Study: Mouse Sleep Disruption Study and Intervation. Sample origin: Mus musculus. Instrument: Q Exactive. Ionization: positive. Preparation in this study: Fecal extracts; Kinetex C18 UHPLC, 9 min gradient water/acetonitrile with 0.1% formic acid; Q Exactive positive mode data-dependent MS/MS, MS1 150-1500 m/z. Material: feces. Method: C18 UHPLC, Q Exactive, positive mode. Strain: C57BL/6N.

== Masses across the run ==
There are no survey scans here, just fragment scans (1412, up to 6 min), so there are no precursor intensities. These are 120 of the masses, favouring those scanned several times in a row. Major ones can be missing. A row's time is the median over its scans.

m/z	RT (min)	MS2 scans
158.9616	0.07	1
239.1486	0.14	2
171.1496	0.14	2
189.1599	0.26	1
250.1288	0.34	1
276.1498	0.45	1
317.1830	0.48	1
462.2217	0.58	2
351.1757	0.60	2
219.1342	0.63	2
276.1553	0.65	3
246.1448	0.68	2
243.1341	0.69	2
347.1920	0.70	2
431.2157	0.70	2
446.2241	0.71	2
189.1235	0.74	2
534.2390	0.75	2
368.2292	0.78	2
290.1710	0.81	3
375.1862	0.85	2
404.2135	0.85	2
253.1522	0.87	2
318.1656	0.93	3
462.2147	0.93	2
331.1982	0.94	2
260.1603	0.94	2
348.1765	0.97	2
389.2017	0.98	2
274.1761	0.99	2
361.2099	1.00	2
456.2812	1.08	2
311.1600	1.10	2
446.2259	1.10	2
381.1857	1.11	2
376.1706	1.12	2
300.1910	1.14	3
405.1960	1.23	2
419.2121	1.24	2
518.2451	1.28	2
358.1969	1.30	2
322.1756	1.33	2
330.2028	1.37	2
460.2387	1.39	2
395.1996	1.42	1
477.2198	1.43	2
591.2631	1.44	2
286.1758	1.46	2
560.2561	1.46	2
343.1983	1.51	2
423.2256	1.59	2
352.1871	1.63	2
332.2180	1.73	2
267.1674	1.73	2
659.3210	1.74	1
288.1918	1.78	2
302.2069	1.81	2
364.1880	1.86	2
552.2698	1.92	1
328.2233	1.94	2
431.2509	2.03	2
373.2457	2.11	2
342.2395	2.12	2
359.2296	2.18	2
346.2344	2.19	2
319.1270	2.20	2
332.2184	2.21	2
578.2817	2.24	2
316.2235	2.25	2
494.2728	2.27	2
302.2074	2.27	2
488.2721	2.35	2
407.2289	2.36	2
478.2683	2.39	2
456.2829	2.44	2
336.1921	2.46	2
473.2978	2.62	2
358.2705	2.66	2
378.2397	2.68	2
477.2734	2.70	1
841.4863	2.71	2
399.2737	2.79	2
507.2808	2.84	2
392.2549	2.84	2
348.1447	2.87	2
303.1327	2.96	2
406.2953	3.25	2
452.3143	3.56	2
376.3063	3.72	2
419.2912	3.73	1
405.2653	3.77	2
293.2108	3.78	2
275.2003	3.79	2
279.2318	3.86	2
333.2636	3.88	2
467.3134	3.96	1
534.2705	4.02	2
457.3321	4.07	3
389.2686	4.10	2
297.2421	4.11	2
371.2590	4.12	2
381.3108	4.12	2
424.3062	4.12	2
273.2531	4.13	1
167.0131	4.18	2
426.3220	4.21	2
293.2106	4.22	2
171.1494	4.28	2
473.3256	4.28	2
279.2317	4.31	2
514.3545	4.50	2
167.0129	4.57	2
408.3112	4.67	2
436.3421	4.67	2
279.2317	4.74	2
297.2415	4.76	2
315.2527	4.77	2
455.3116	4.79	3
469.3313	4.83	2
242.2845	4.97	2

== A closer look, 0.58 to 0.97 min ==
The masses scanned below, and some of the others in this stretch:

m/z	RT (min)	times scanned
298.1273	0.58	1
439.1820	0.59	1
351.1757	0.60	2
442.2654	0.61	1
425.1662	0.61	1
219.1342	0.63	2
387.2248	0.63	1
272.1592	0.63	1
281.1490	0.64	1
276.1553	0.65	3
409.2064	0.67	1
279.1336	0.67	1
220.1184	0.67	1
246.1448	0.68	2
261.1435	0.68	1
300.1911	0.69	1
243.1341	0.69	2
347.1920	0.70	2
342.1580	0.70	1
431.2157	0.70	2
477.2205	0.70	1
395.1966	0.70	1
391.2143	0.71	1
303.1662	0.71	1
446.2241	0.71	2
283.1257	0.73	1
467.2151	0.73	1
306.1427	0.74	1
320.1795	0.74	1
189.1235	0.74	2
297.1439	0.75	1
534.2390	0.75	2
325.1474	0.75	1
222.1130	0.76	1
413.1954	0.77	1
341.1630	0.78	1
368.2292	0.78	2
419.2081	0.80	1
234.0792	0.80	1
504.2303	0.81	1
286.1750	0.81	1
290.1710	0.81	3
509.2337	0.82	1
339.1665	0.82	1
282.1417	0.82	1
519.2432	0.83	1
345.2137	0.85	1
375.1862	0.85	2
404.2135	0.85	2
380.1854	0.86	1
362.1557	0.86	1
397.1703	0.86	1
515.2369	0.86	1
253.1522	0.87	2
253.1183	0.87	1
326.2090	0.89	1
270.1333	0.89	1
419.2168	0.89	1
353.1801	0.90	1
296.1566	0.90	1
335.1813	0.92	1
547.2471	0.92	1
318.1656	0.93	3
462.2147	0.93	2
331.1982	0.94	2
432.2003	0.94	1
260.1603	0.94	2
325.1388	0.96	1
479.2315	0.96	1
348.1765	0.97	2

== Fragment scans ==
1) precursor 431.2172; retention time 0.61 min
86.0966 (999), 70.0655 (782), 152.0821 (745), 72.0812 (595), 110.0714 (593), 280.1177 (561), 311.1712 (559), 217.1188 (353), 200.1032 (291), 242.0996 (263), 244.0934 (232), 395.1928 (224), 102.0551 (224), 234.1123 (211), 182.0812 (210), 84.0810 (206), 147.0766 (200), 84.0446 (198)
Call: Ion C18H31N4O8+, likely [M+H]+ of C18H30N4O8; structure open. This scan alone may not settle the call.
Assigned peaks: m/z 70.0655 C4H8N+; m/z 72.0812 C4H10N+; m/z 84.0446 C4H6NO+; m/z 84.0810 C5H10N+; m/z 86.0966 C5H12N+; m/z 102.0551 C4H8NO2+; m/z 110.0714 C5H8N3+; m/z 147.0766 C5H11N2O3+; m/z 152.0821 C7H10N3O+; m/z 182.0812 C9H12NO3+; m/z 200.1032 C8H14N3O3+; m/z 217.1188 C9H17N2O4+; m/z 234.1123 C13H16NO3+; m/z 242.0996 C6H16N3O7+; m/z 244.0934 C9H14N3O5+; m/z 280.1177 C14H18NO5+; m/z 395.1928 C18H27N4O6+ (loss of 2 H2O)

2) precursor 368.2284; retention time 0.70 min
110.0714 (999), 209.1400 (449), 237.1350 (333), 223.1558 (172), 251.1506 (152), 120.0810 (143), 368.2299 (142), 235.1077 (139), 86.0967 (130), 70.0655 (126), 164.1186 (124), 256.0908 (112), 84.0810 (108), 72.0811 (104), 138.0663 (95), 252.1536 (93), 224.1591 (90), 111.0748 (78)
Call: Ion C17H30N5O4+, likely [M+H]+ of C17H29N5O4; structure open.
Possible structures for C17H29N5O4 [M+H]+ (probability): CCC(C)C(NC(=O)C(NC(=O)C(N)Cc1cnc[nH]1)C(C)C)C(=O)O, p=17%; CC(C)CC(NC(=O)C(NC(=O)C(N)Cc1cnc[nH]1)C(C)C)C(=O)O, p=6%; none of these, p=77%
Assigned peaks: m/z 70.0655 C4H8N+; m/z 72.0811 C4H10N+; m/z 84.0810 C5H10N+; m/z 86.0967 C5H12N+; m/z 110.0714 C5H8N3+; m/z 138.0663 C6H8N3O+; m/z 164.1186 C9H14N3+; m/z 209.1400 C10H17N4O+; m/z 223.1558 C11H19N4O+; m/z 224.1591 C8H22N3O4+; m/z 235.1077 C12H15N2O3+; m/z 237.1350 C11H17N4O2+; m/z 251.1506 C12H19N4O2+; m/z 368.2299 precursor

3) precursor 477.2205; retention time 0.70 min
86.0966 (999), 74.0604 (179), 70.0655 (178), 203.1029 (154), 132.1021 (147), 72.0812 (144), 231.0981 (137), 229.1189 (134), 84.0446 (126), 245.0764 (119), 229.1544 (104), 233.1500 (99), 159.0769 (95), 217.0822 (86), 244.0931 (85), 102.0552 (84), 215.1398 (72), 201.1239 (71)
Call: By mass alone: 102.0552 C4H8NO2+, 86.0966 C5H12N+, 84.0446 C4H6NO+, 74.0604 C3H8NO+, 72.0812 C4H10N+, 70.0655 C4H8N+.

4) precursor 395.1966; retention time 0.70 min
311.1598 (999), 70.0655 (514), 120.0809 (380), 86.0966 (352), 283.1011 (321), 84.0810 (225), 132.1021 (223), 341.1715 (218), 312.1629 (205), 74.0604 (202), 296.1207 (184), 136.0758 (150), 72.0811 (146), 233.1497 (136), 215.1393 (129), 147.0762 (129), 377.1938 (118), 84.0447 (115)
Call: Elutes with scan 1, and together they fit one molecule, C18H30N4O8, as [M+H]+ there and [M+H-2H2O]+ here. Without that clue: By mass alone: 147.0762 C5H11N2O3+, 86.0966 C5H12N+, 84.0810 C5H10N+, 84.0447 C4H6NO+, 74.0604 C3H8NO+, 72.0811 C4H10N+, 70.0655 C4H8N+.

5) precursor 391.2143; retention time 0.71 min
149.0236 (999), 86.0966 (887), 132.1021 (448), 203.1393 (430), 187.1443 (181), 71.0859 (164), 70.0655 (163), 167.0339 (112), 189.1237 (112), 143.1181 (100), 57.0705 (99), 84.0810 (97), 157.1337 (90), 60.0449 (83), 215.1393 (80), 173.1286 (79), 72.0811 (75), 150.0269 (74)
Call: Tentative formulas, best first: C21H32N2O3P+ 0.26. By mass alone: 86.0966 C5H12N+, 84.0810 C5H10N+, 72.0811 C4H10N+, 71.0859 C5H11+, 70.0655 C4H8N+, 60.0449 C2H6NO+, 57.0705 C4H9+.

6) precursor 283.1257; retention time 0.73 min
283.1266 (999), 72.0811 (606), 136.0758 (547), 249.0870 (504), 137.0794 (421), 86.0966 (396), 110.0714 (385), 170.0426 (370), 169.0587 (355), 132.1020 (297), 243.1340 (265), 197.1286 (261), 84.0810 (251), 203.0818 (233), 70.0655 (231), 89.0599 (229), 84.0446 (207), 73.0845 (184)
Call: Ion C11H20N2NaO5+, likely [M+Na]+ of C11H20N2O5; structure open. Likely class: Carboxylic acids and derivatives. This scan alone may not settle the call.
Assigned peaks: m/z 70.0655 C4H8N+; m/z 72.0811 C4H10N+; m/z 84.0446 C4H6NO+; m/z 84.0810 C5H10N+; m/z 86.0966 C5H12N+; m/z 89.0599 C4H9O2+; m/z 132.1020 C6H14NO2+; m/z 136.0758 C8H10NO+; m/z 169.0587 C5H10N2NaO3+; m/z 170.0426 C5H9NNaO4+; m/z 197.1286 C10H17N2O2+ (loss of CH3NaO3); m/z 243.1340 C11H19N2O4+ (loss of HNaO); m/z 283.1266 precursor

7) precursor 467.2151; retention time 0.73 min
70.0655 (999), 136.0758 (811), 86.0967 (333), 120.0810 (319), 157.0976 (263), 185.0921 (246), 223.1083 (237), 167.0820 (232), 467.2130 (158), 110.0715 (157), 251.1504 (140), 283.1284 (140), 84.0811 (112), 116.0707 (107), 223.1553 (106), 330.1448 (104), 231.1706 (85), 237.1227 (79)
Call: Best ion formula, uncertain: C21H31N4O8+.
Assigned peaks: m/z 70.0655 C4H8N+; m/z 84.0811 C5H10N+; m/z 86.0967 C5H12N+; m/z 110.0715 C5H8N3+; m/z 116.0707 C5H10NO2+; m/z 136.0758 C8H10NO+; m/z 157.0976 C7H13N2O2+; m/z 167.0820 C8H11N2O2+; m/z 185.0921 C8H13N2O3+; m/z 223.1083 C11H15N2O3+; m/z 231.1706 C11H23N2O3+; m/z 237.1227 C12H17N2O3+; m/z 283.1284 C13H19N2O5+; m/z 330.1448 C17H20N3O4+; m/z 467.2130 precursor

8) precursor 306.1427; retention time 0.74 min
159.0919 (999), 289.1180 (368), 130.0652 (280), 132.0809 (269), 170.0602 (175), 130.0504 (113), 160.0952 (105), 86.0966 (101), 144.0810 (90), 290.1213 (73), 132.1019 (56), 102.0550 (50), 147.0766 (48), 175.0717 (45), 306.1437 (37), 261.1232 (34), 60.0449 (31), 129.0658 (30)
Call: Ion C15H20N3O4+, likely [M+H]+ of C15H19N3O4; structure open.
Assigned peaks: m/z 86.0966 C5H12N+; m/z 102.0550 C4H8NO2+; m/z 130.0504 C5H8NO3+; m/z 130.0652 C9H8N+; m/z 132.0809 C9H10N+; m/z 132.1019 C6H14NO2+; m/z 144.0810 C10H10N+; m/z 147.0766 C5H11N2O3+; m/z 159.0919 C10H11N2+; m/z 170.0602 C11H8NO+; m/z 175.0717 C6H11N2O4+; m/z 289.1180 C15H17N2O4+ (loss of NH3); m/z 306.1437 precursor

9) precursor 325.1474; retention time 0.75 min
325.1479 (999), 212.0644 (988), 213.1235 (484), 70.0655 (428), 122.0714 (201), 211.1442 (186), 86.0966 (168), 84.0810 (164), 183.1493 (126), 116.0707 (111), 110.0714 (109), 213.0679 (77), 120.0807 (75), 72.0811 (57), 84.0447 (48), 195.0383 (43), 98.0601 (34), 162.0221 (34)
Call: Best ion formula, uncertain: C12H22N4NaO5+.
Assigned peaks: m/z 70.0655 C4H8N+; m/z 72.0811 C4H10N+; m/z 84.0447 C4H6NO+; m/z 84.0810 C5H10N+; m/z 86.0966 C5H12N+; m/z 110.0714 C5H8N3+; m/z 116.0707 C5H10NO2+; m/z 122.0714 C6H8N3+; m/z 183.1493 C10H19N2O+; m/z 195.0383 C6H8N2NaO4+; m/z 211.1442 C11H19N2O2+; m/z 212.0644 C6H11N3NaO4+; m/z 213.1235 C10H17N2O3+; m/z 325.1479 precursor

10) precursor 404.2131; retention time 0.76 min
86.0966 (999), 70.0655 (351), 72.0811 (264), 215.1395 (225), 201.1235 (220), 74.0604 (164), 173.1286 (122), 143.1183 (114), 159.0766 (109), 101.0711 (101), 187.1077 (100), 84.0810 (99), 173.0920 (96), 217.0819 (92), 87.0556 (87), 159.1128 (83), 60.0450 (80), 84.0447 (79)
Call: Tentative formulas, best first: C16H30N5O7+ 0.32. By mass alone: 101.0711 C4H9N2O+, 87.0556 C3H7N2O+, 86.0966 C5H12N+, 84.0810 C5H10N+, 84.0447 C4H6NO+, 74.0604 C3H8NO+, 72.0811 C4H10N+, 70.0655 C4H8N+, 60.0450 C2H6NO+.

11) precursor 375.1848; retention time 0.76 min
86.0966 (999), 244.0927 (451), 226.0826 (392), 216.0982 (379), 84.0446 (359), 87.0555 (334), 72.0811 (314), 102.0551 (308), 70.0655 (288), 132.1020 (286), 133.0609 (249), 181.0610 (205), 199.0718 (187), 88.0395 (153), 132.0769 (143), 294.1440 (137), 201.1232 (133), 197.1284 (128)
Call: Ion C15H27N4O7+, likely [M+H]+ of C15H26N4O7; structure open. This scan alone may not settle the call.
Assigned peaks: m/z 70.0655 C4H8N+; m/z 72.0811 C4H10N+; m/z 84.0446 C4H6NO+; m/z 86.0966 C5H12N+; m/z 87.0555 C3H7N2O+; m/z 88.0395 C3H6NO2+; m/z 102.0551 C4H8NO2+; m/z 132.0769 C4H10N3O2+; m/z 132.1020 C6H14NO2+; m/z 133.0609 C4H9N2O3+; m/z 181.0610 C8H9N2O3+; m/z 197.1284 C10H17N2O2+; m/z 199.0718 C8H11N2O4+; m/z 201.1232 C9H17N2O3+; m/z 216.0982 C8H14N3O4+; m/z 226.0826 C9H12N3O4+; m/z 244.0927 C9H14N3O5+; m/z 294.1440 C14H20N3O4+

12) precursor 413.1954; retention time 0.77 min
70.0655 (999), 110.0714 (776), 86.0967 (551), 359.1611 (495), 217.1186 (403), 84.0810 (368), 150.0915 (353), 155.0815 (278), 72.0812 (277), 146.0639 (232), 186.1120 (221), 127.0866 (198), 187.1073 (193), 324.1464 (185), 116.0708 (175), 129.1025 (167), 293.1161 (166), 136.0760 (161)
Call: By mass alone: 116.0708 C5H10NO2+, 86.0967 C5H12N+, 84.0810 C5H10N+, 72.0812 C4H10N+, 70.0655 C4H8N+.

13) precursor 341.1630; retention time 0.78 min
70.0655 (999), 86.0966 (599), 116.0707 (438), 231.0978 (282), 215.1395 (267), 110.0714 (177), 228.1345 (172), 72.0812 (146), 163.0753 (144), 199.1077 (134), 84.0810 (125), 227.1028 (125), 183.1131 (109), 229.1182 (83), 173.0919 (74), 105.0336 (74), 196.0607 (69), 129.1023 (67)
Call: By mass alone: 173.0919 C7H13N2O3+, 116.0707 C5H10NO2+, 86.0966 C5H12N+, 84.0810 C5H10N+, 72.0812 C4H10N+, 70.0655 C4H8N+.

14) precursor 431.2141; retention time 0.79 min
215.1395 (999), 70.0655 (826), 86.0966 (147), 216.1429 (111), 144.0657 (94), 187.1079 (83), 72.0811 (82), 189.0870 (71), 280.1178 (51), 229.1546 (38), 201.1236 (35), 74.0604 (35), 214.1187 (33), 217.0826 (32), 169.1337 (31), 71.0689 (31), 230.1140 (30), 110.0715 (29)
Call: Best ion formula, uncertain: C18H31N4O8+. This scan alone may not settle the call.
Assigned peaks: m/z 70.0655 C4H8N+; m/z 72.0811 C4H10N+; m/z 86.0966 C5H12N+; m/z 144.0657 C6H10NO3+; m/z 187.1079 C8H15N2O3+; m/z 189.0870 C7H13N2O4+; m/z 215.1395 C10H19N2O3+; m/z 280.1178 C14H18NO5+

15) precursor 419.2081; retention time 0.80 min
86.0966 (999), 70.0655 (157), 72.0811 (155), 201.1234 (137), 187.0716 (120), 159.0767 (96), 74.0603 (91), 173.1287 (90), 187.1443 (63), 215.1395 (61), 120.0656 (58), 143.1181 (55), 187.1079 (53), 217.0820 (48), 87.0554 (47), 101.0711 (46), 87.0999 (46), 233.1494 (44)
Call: By mass alone: 86.0966 C5H12N+, 74.0603 C3H8NO+, 72.0811 C4H10N+, 70.0655 C4H8N+.

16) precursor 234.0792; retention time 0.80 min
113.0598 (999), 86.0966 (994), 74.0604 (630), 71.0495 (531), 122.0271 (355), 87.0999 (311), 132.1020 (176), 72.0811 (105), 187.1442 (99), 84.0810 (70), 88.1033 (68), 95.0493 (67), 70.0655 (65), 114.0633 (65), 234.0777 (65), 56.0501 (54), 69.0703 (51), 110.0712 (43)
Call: Ion C9H16NO4S+, likely [M+H]+ of C9H15NO4S; structure open. Likely class: Carboxylic acids and derivatives.
Assigned peaks: m/z 56.0501 C3H6N+; m/z 69.0703 C5H9+; m/z 70.0655 C4H8N+; m/z 71.0495 C4H7O+; m/z 72.0811 C4H10N+; m/z 74.0604 C3H8NO+; m/z 84.0810 C5H10N+; m/z 86.0966 C5H12N+; m/z 95.0493 C6H7O+; m/z 113.0598 C6H9O2+; m/z 122.0271 C3H8NO2S+; m/z 132.1020 C6H14NO2+; m/z 234.0777 precursor

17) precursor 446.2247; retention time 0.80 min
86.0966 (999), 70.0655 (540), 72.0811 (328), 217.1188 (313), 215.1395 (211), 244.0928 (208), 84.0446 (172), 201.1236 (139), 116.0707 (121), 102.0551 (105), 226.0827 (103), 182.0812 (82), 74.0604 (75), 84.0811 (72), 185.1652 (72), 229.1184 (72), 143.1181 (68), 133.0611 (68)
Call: Best ion formula, uncertain: C18H32N5O8+. This spectrum alone may not be enough to confirm it.
Assigned peaks: m/z 70.0655 C4H8N+; m/z 72.0811 C4H10N+; m/z 74.0604 C3H8NO+; m/z 84.0446 C4H6NO+; m/z 84.0811 C5H10N+; m/z 86.0966 C5H12N+; m/z 102.0551 C4H8NO2+; m/z 116.0707 C5H10NO2+; m/z 133.0611 C4H9N2O3+; m/z 143.1181 C7H15N2O+; m/z 182.0812 C9H12NO3+; m/z 185.1652 C10H21N2O+; m/z 201.1236 C9H17N2O3+; m/z 215.1395 C10H19N2O3+; m/z 217.1188 C9H17N2O4+; m/z 226.0827 C9H12N3O4+; m/z 229.1184 C10H17N2O4+; m/z 244.0928 C9H14N3O5+

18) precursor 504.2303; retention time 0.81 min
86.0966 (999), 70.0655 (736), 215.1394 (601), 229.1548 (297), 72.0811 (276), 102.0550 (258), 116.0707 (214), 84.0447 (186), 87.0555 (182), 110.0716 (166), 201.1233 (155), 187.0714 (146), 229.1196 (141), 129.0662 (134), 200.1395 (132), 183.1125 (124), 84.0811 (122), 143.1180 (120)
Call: By mass alone: 116.0707 C5H10NO2+, 102.0550 C4H8NO2+, 87.0555 C3H7N2O+, 86.0966 C5H12N+, 84.0811 C5H10N+, 84.0447 C4H6NO+, 72.0811 C4H10N+, 70.0655 C4H8N+.

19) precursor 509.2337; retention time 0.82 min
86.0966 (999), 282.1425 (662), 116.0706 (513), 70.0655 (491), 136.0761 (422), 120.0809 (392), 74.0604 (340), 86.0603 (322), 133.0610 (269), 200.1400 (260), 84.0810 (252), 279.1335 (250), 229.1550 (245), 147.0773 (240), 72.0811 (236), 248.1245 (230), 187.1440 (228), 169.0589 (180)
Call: Tentative formulas, best first: C21H37N2O12+ 0.17. By mass alone: 116.0706 C5H10NO2+, 86.0966 C5H12N+, 86.0603 C4H8NO+, 84.0810 C5H10N+, 74.0604 C3H8NO+, 72.0811 C4H10N+, 70.0655 C4H8N+.

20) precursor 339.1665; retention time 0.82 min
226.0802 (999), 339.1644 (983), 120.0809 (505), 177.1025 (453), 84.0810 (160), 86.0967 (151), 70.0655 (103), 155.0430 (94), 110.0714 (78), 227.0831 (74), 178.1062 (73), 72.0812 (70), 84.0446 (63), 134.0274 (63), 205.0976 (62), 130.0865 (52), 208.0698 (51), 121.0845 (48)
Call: Elutes with scan 11, and the two masses fit one molecule, C15H26N4O7, as [M+H]+ there and [M+H-2H2O]+ here. Without that clue: Ion C13H24N4NaO5+, likely [M+Na]+ of C13H24N4O5; structure open.
Assigned peaks: m/z 70.0655 C4H8N+; m/z 72.0812 C4H10N+; m/z 84.0446 C4H6NO+; m/z 84.0810 C5H10N+; m/z 86.0967 C5H12N+; m/z 110.0714 C5H8N3+; m/z 130.0865 C6H12NO2+; m/z 155.0430 C4H8N2NaO3+; m/z 177.1025 C10H13N2O+; m/z 205.0976 C11H13N2O2+; m/z 208.0698 C7H11N3NaO3+; m/z 226.0802 C7H13N3NaO4+; m/z 339.1644 precursor

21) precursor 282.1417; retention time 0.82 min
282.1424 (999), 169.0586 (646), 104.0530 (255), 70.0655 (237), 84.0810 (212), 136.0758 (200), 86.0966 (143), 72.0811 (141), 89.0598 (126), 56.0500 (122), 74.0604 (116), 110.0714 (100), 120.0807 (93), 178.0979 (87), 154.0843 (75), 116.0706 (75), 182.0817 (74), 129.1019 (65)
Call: Ion C11H21N3NaO4+, likely [M+Na]+ of C11H21N3O4; structure open.
Assigned peaks: m/z 56.0500 C3H6N+; m/z 70.0655 C4H8N+; m/z 72.0811 C4H10N+; m/z 74.0604 C3H8NO+; m/z 84.0810 C5H10N+; m/z 86.0966 C5H12N+; m/z 89.0598 C4H9O2+; m/z 110.0714 C5H8N3+; m/z 116.0706 C5H10NO2+; m/z 129.1019 C6H13N2O+; m/z 136.0758 C8H10NO+; m/z 154.0843 C6H13NNaO2+; m/z 169.0586 C5H10N2NaO3+; m/z 178.0979 C9H12N3O+; m/z 182.0817 C9H12NO3+; m/z 282.1424 precursor

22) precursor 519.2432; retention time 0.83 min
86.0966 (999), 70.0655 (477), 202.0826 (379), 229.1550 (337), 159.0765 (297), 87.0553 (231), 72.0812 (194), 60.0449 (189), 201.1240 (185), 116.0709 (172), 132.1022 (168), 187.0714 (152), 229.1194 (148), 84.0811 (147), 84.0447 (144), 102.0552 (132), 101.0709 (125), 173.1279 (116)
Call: By mass alone: 116.0709 C5H10NO2+, 102.0552 C4H8NO2+, 101.0709 C4H9N2O+, 87.0553 C3H7N2O+, 86.0966 C5H12N+, 84.0811 C5H10N+, 84.0447 C4H6NO+, 72.0812 C4H10N+, 70.0655 C4H8N+, 60.0449 C2H6NO+.

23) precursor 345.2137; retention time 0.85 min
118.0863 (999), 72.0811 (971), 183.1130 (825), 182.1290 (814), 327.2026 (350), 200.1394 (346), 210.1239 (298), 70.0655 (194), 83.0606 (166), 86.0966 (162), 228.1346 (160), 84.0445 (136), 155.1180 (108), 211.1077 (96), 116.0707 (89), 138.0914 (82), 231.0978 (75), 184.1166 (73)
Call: [M+H]+ of C15H28N4O5; a weak lead is Gln-Val-Val, CC(C)C(NC(=O)C(NC(=O)C(N)CCC(N)=O)C(C)C)C(=O)O or something close to it.
Possible structures for C15H28N4O5 [M+H]+ (probability): Gln-Val-Val, CC(C)C(NC(=O)C(NC(=O)C(N)CCC(N)=O)C(C)C)C(=O)O, p=39%; none of these, p=61%
Assigned peaks: m/z 70.0655 C4H8N+; m/z 72.0811 C4H10N+; m/z 83.0606 C4H7N2+; m/z 84.0445 C4H6NO+; m/z 86.0966 C5H12N+; m/z 116.0707 C5H10NO2+; m/z 118.0863 C5H12NO2+; m/z 138.0914 C8H12NO+; m/z 155.1180 C8H15N2O+; m/z 182.1290 C9H16N3O+; m/z 183.1130 C9H15N2O2+; m/z 200.1394 C9H18N3O2+; m/z 210.1239 C10H16N3O2+; m/z 211.1077 C10H15N2O3+; m/z 228.1346 C10H18N3O3+; m/z 231.0978 C9H15N2O5+; m/z 327.2026 C15H27N4O4+ (loss of H2O)

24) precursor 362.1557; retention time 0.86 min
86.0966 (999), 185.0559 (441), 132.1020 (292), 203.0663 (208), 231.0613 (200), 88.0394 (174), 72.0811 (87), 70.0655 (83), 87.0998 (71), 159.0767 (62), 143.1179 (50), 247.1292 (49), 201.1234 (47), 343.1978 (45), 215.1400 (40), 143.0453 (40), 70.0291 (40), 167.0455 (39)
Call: Ion C14H24N3O8+, likely [M+H]+ of C14H23N3O8; structure open. Likely class: Polypeptides.
Possible structures for C14H23N3O8 [M+H]+ (probability): Asp-Asp-Leu, CC(C)CC(NC(=O)C(CC(=O)O)NC(=O)C(N)CC(=O)O)C(=O)O, p=6%; Asp-Asp-Ile, CCC(C)C(NC(=O)C(CC(=O)O)NC(=O)C(N)CC(=O)O)C(=O)O, p=5%; none of these, p=89%
Assigned peaks: m/z 70.0655 C4H8N+; m/z 72.0811 C4H10N+; m/z 86.0966 C5H12N+; m/z 88.0394 C3H6NO2+; m/z 132.1020 C6H14NO2+; m/z 143.0453 C5H7N2O3+; m/z 143.1179 C7H15N2O+; m/z 159.0767 C6H11N2O3+; m/z 185.0559 C7H9N2O4+; m/z 201.1234 C9H17N2O3+; m/z 203.0663 C7H11N2O5+; m/z 215.1400 C10H19N2O3+; m/z 231.0613 C8H11N2O6+; m/z 247.1292 C10H19N2O5+

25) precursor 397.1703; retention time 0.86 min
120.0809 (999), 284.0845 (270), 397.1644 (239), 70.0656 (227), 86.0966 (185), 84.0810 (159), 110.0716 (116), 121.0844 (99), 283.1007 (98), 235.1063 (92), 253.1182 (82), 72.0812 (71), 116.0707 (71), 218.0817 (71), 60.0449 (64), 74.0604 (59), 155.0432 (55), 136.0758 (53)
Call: Comes out with scan 11, and together they fit one molecule, C15H26N4O7, as [M+H]+ there and [M+Na]+ here. That would make the ion C15H26N4NaO7+.
Assigned peaks: m/z 60.0449 C2H6NO+; m/z 70.0656 C4H8N+; m/z 72.0812 C4H10N+; m/z 74.0604 C3H8NO+; m/z 84.0810 C5H10N+; m/z 86.0966 C5H12N+; m/z 110.0716 C5H8N3+; m/z 116.0707 C5H10NO2+; m/z 136.0758 C8H10NO+; m/z 155.0432 C4H8N2NaO3+; m/z 218.0817 C12H12NO3+; m/z 253.1182 C12H17N2O4+; m/z 283.1007 C9H16N4NaO5+; m/z 284.0845 C9H15N3NaO6+

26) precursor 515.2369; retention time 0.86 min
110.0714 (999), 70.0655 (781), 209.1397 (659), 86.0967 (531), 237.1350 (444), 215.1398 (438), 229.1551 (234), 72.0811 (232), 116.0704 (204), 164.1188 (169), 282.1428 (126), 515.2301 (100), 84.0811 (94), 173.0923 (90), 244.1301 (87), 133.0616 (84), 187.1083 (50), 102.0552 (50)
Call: By mass alone: 116.0704 C5H10NO2+, 102.0552 C4H8NO2+, 86.0967 C5H12N+, 84.0811 C5H10N+, 72.0811 C4H10N+, 70.0655 C4H8N+.

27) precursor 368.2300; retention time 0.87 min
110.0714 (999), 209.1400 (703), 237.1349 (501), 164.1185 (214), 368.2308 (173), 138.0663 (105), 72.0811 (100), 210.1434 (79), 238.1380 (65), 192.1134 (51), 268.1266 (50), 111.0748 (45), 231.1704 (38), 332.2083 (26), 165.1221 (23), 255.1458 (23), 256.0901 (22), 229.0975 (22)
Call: Ion C17H30N5O4+, likely [M+H]+ of C17H29N5O4; structure open.
Possible structures for C17H29N5O4 [M+H]+ (probability): CCC(C)C(NC(=O)C(NC(=O)C(N)Cc1cnc[nH]1)C(C)C)C(=O)O, p=17%; CC(C)CC(NC(=O)C(NC(=O)C(N)Cc1cnc[nH]1)C(C)C)C(=O)O, p=6%; none of these, p=77%
Assigned peaks: m/z 72.0811 C4H10N+; m/z 110.0714 C5H8N3+; m/z 138.0663 C6H8N3O+; m/z 164.1185 C9H14N3+; m/z 192.1134 C10H14N3O+; m/z 209.1400 C10H17N4O+; m/z 237.1349 C11H17N4O2+; m/z 368.2308 precursor

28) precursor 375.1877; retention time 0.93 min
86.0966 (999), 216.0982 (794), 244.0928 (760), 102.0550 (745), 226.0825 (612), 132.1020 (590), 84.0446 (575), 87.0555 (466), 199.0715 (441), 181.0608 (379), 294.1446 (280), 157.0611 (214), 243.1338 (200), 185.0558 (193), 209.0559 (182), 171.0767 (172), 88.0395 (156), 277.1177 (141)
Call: [M+H]+ of C15H26N4O7; a weak lead is Asn-Glu-Ile, CCC(C)C(NC(=O)C(CCC(=O)O)NC(=O)C(N)CC(N)=O)C(=O)O or something close to it. Likely class: Polypeptides.
Possible structures for C15H26N4O7 [M+H]+ (probability): Asn-Glu-Ile, CCC(C)C(NC(=O)C(CCC(=O)O)NC(=O)C(N)CC(N)=O)C(=O)O, p=34%; Asn-Glu-Leu, CC(C)CC(NC(=O)C(CCC(=O)O)NC(=O)C(N)CC(N)=O)C(=O)O, p=3%; none of these, p=63%
Assigned peaks: m/z 84.0446 C4H6NO+; m/z 86.0966 C5H12N+; m/z 87.0555 C3H7N2O+; m/z 88.0395 C3H6NO2+; m/z 102.0550 C4H8NO2+; m/z 132.1020 C6H14NO2+; m/z 157.0611 C6H9N2O3+; m/z 171.0767 C7H11N2O3+; m/z 181.0608 C8H9N2O3+; m/z 185.0558 C7H9N2O4+; m/z 199.0715 C8H11N2O4+; m/z 216.0982 C8H14N3O4+; m/z 226.0825 C9H12N3O4+; m/z 243.1338 C11H19N2O4+; m/z 244.0928 C9H14N3O5+; m/z 277.1177 C14H17N2O4+; m/z 294.1446 C14H20N3O4+

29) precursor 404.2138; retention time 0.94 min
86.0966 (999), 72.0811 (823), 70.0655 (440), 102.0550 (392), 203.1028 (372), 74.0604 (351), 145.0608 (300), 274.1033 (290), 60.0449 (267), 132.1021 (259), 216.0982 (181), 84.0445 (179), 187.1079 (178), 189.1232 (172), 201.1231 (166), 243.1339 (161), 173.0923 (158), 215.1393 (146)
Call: By mass alone: 102.0550 C4H8NO2+, 86.0966 C5H12N+, 84.0445 C4H6NO+, 74.0604 C3H8NO+, 72.0811 C4H10N+, 70.0655 C4H8N+, 60.0449 C2H6NO+.

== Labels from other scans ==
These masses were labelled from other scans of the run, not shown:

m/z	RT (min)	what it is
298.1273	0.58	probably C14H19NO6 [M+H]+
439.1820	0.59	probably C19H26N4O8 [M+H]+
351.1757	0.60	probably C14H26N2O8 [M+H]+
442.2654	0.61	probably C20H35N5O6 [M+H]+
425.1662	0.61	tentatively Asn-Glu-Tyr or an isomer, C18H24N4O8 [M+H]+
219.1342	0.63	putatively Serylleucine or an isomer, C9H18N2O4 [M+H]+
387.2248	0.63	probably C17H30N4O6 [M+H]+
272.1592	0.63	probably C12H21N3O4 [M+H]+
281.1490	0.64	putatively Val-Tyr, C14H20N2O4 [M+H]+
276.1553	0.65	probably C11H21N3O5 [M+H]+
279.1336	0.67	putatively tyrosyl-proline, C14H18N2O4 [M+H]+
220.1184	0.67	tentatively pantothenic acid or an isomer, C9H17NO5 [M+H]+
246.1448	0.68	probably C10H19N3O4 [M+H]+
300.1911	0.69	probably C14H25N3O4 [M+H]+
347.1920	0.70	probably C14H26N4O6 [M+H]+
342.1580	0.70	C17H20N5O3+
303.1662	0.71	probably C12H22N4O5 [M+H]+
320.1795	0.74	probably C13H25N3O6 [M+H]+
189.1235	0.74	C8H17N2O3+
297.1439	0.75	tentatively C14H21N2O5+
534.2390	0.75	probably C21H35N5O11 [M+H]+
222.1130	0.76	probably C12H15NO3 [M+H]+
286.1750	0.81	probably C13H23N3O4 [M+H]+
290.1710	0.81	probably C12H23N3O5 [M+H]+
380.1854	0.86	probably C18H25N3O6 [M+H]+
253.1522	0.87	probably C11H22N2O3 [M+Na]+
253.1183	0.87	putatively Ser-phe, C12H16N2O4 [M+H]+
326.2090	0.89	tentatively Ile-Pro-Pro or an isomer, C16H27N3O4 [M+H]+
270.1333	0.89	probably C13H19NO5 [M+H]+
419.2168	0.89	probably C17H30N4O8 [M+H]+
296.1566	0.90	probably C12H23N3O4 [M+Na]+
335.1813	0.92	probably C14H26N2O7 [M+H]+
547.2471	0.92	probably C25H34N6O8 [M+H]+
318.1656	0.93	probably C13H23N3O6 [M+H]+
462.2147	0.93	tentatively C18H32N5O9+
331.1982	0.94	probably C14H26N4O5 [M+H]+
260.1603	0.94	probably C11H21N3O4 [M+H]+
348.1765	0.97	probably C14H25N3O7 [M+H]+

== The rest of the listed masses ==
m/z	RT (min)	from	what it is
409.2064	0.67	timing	probably [M+Na]+ of the molecule that gives 387.2248 (C17H30N4O6)
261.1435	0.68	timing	probably [M+H]+ of the molecule that gives 283.1257 (C11H20N2O5)
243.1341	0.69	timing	probably [M+H-H2O]+ of the molecule that gives 283.1257 (C11H20N2O5)
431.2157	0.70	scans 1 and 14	probably C18H30N4O8 [M+H]+
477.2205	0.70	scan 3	no label
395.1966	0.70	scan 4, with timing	probably [M+H-2H2O]+ of the molecule that gives 431.2157 (C18H30N4O8)
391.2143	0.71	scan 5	no label
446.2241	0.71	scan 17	tentatively C18H32N5O8+
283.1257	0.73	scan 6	probably C11H20N2O5 [M+Na]+
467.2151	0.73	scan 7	tentatively C21H31N4O8+
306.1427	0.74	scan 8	probably C15H19N3O4 [M+H]+
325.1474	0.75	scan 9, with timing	probably [M+Na]+ of the molecule that gives 303.1662 (C12H22N4O5)
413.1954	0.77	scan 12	no label
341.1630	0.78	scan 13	no label
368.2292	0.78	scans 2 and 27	probably C17H29N5O4 [M+H]+
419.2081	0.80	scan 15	no label
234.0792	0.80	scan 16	probably C9H15NO4S [M+H]+
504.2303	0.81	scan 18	no label
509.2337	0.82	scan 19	no label
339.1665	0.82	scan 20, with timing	probably C13H24N4O5 [M+Na]+, though it may just be [M+H-2H2O]+ of the molecule that gives 375.1862 (tentatively Asn-Glu-Ile or an isomer)
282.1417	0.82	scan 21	probably C11H21N3O4 [M+Na]+
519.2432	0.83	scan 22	no label
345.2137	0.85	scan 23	tentatively Gln-Val-Val or an isomer, C15H28N4O5 [M+H]+
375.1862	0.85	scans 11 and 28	tentatively Asn-Glu-Ile or an isomer, C15H26N4O7 [M+H]+
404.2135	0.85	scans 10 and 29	no label
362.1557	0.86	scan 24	probably C14H23N3O8 [M+H]+
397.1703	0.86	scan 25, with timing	probably [M+Na]+ of the molecule that gives 375.1862 (tentatively Asn-Glu-Ile or an isomer)
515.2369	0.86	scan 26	no label
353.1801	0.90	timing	probably [M+Na]+ of the molecule that gives 331.1982 (C14H26N4O5)
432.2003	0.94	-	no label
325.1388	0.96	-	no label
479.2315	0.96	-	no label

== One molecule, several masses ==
- At 0.63 min, 2 masses probably come from one molecule, C17H30N4O6: 387.2248 [M+H]+ and 409.2064 [M+Na]+.
- At 0.70 min, 2 masses probably come from one molecule, C18H30N4O8: 431.2157 [M+H]+ and 395.1966 [M+H-2H2O]+.
- At 0.71 min, 2 masses probably come from one molecule, C12H22N4O5: 303.1662 [M+H]+ and 325.1474 [M+Na]+.
- At 0.73 min, 3 masses probably come from one molecule, C11H20N2O5: 283.1257 [M+Na]+, 261.1435 [M+H]+ and 243.1341 [M+H-H2O]+.
- At 0.85 min, 2 masses probably come from one molecule, tentatively Asn-Glu-Ile or an isomer (C15H26N4O7): 375.1862 [M+H]+ and 397.1703 [M+Na]+.
- At 0.94 min, 2 masses probably come from one molecule, C14H26N4O5: 331.1982 [M+H]+ and 353.1801 [M+Na]+.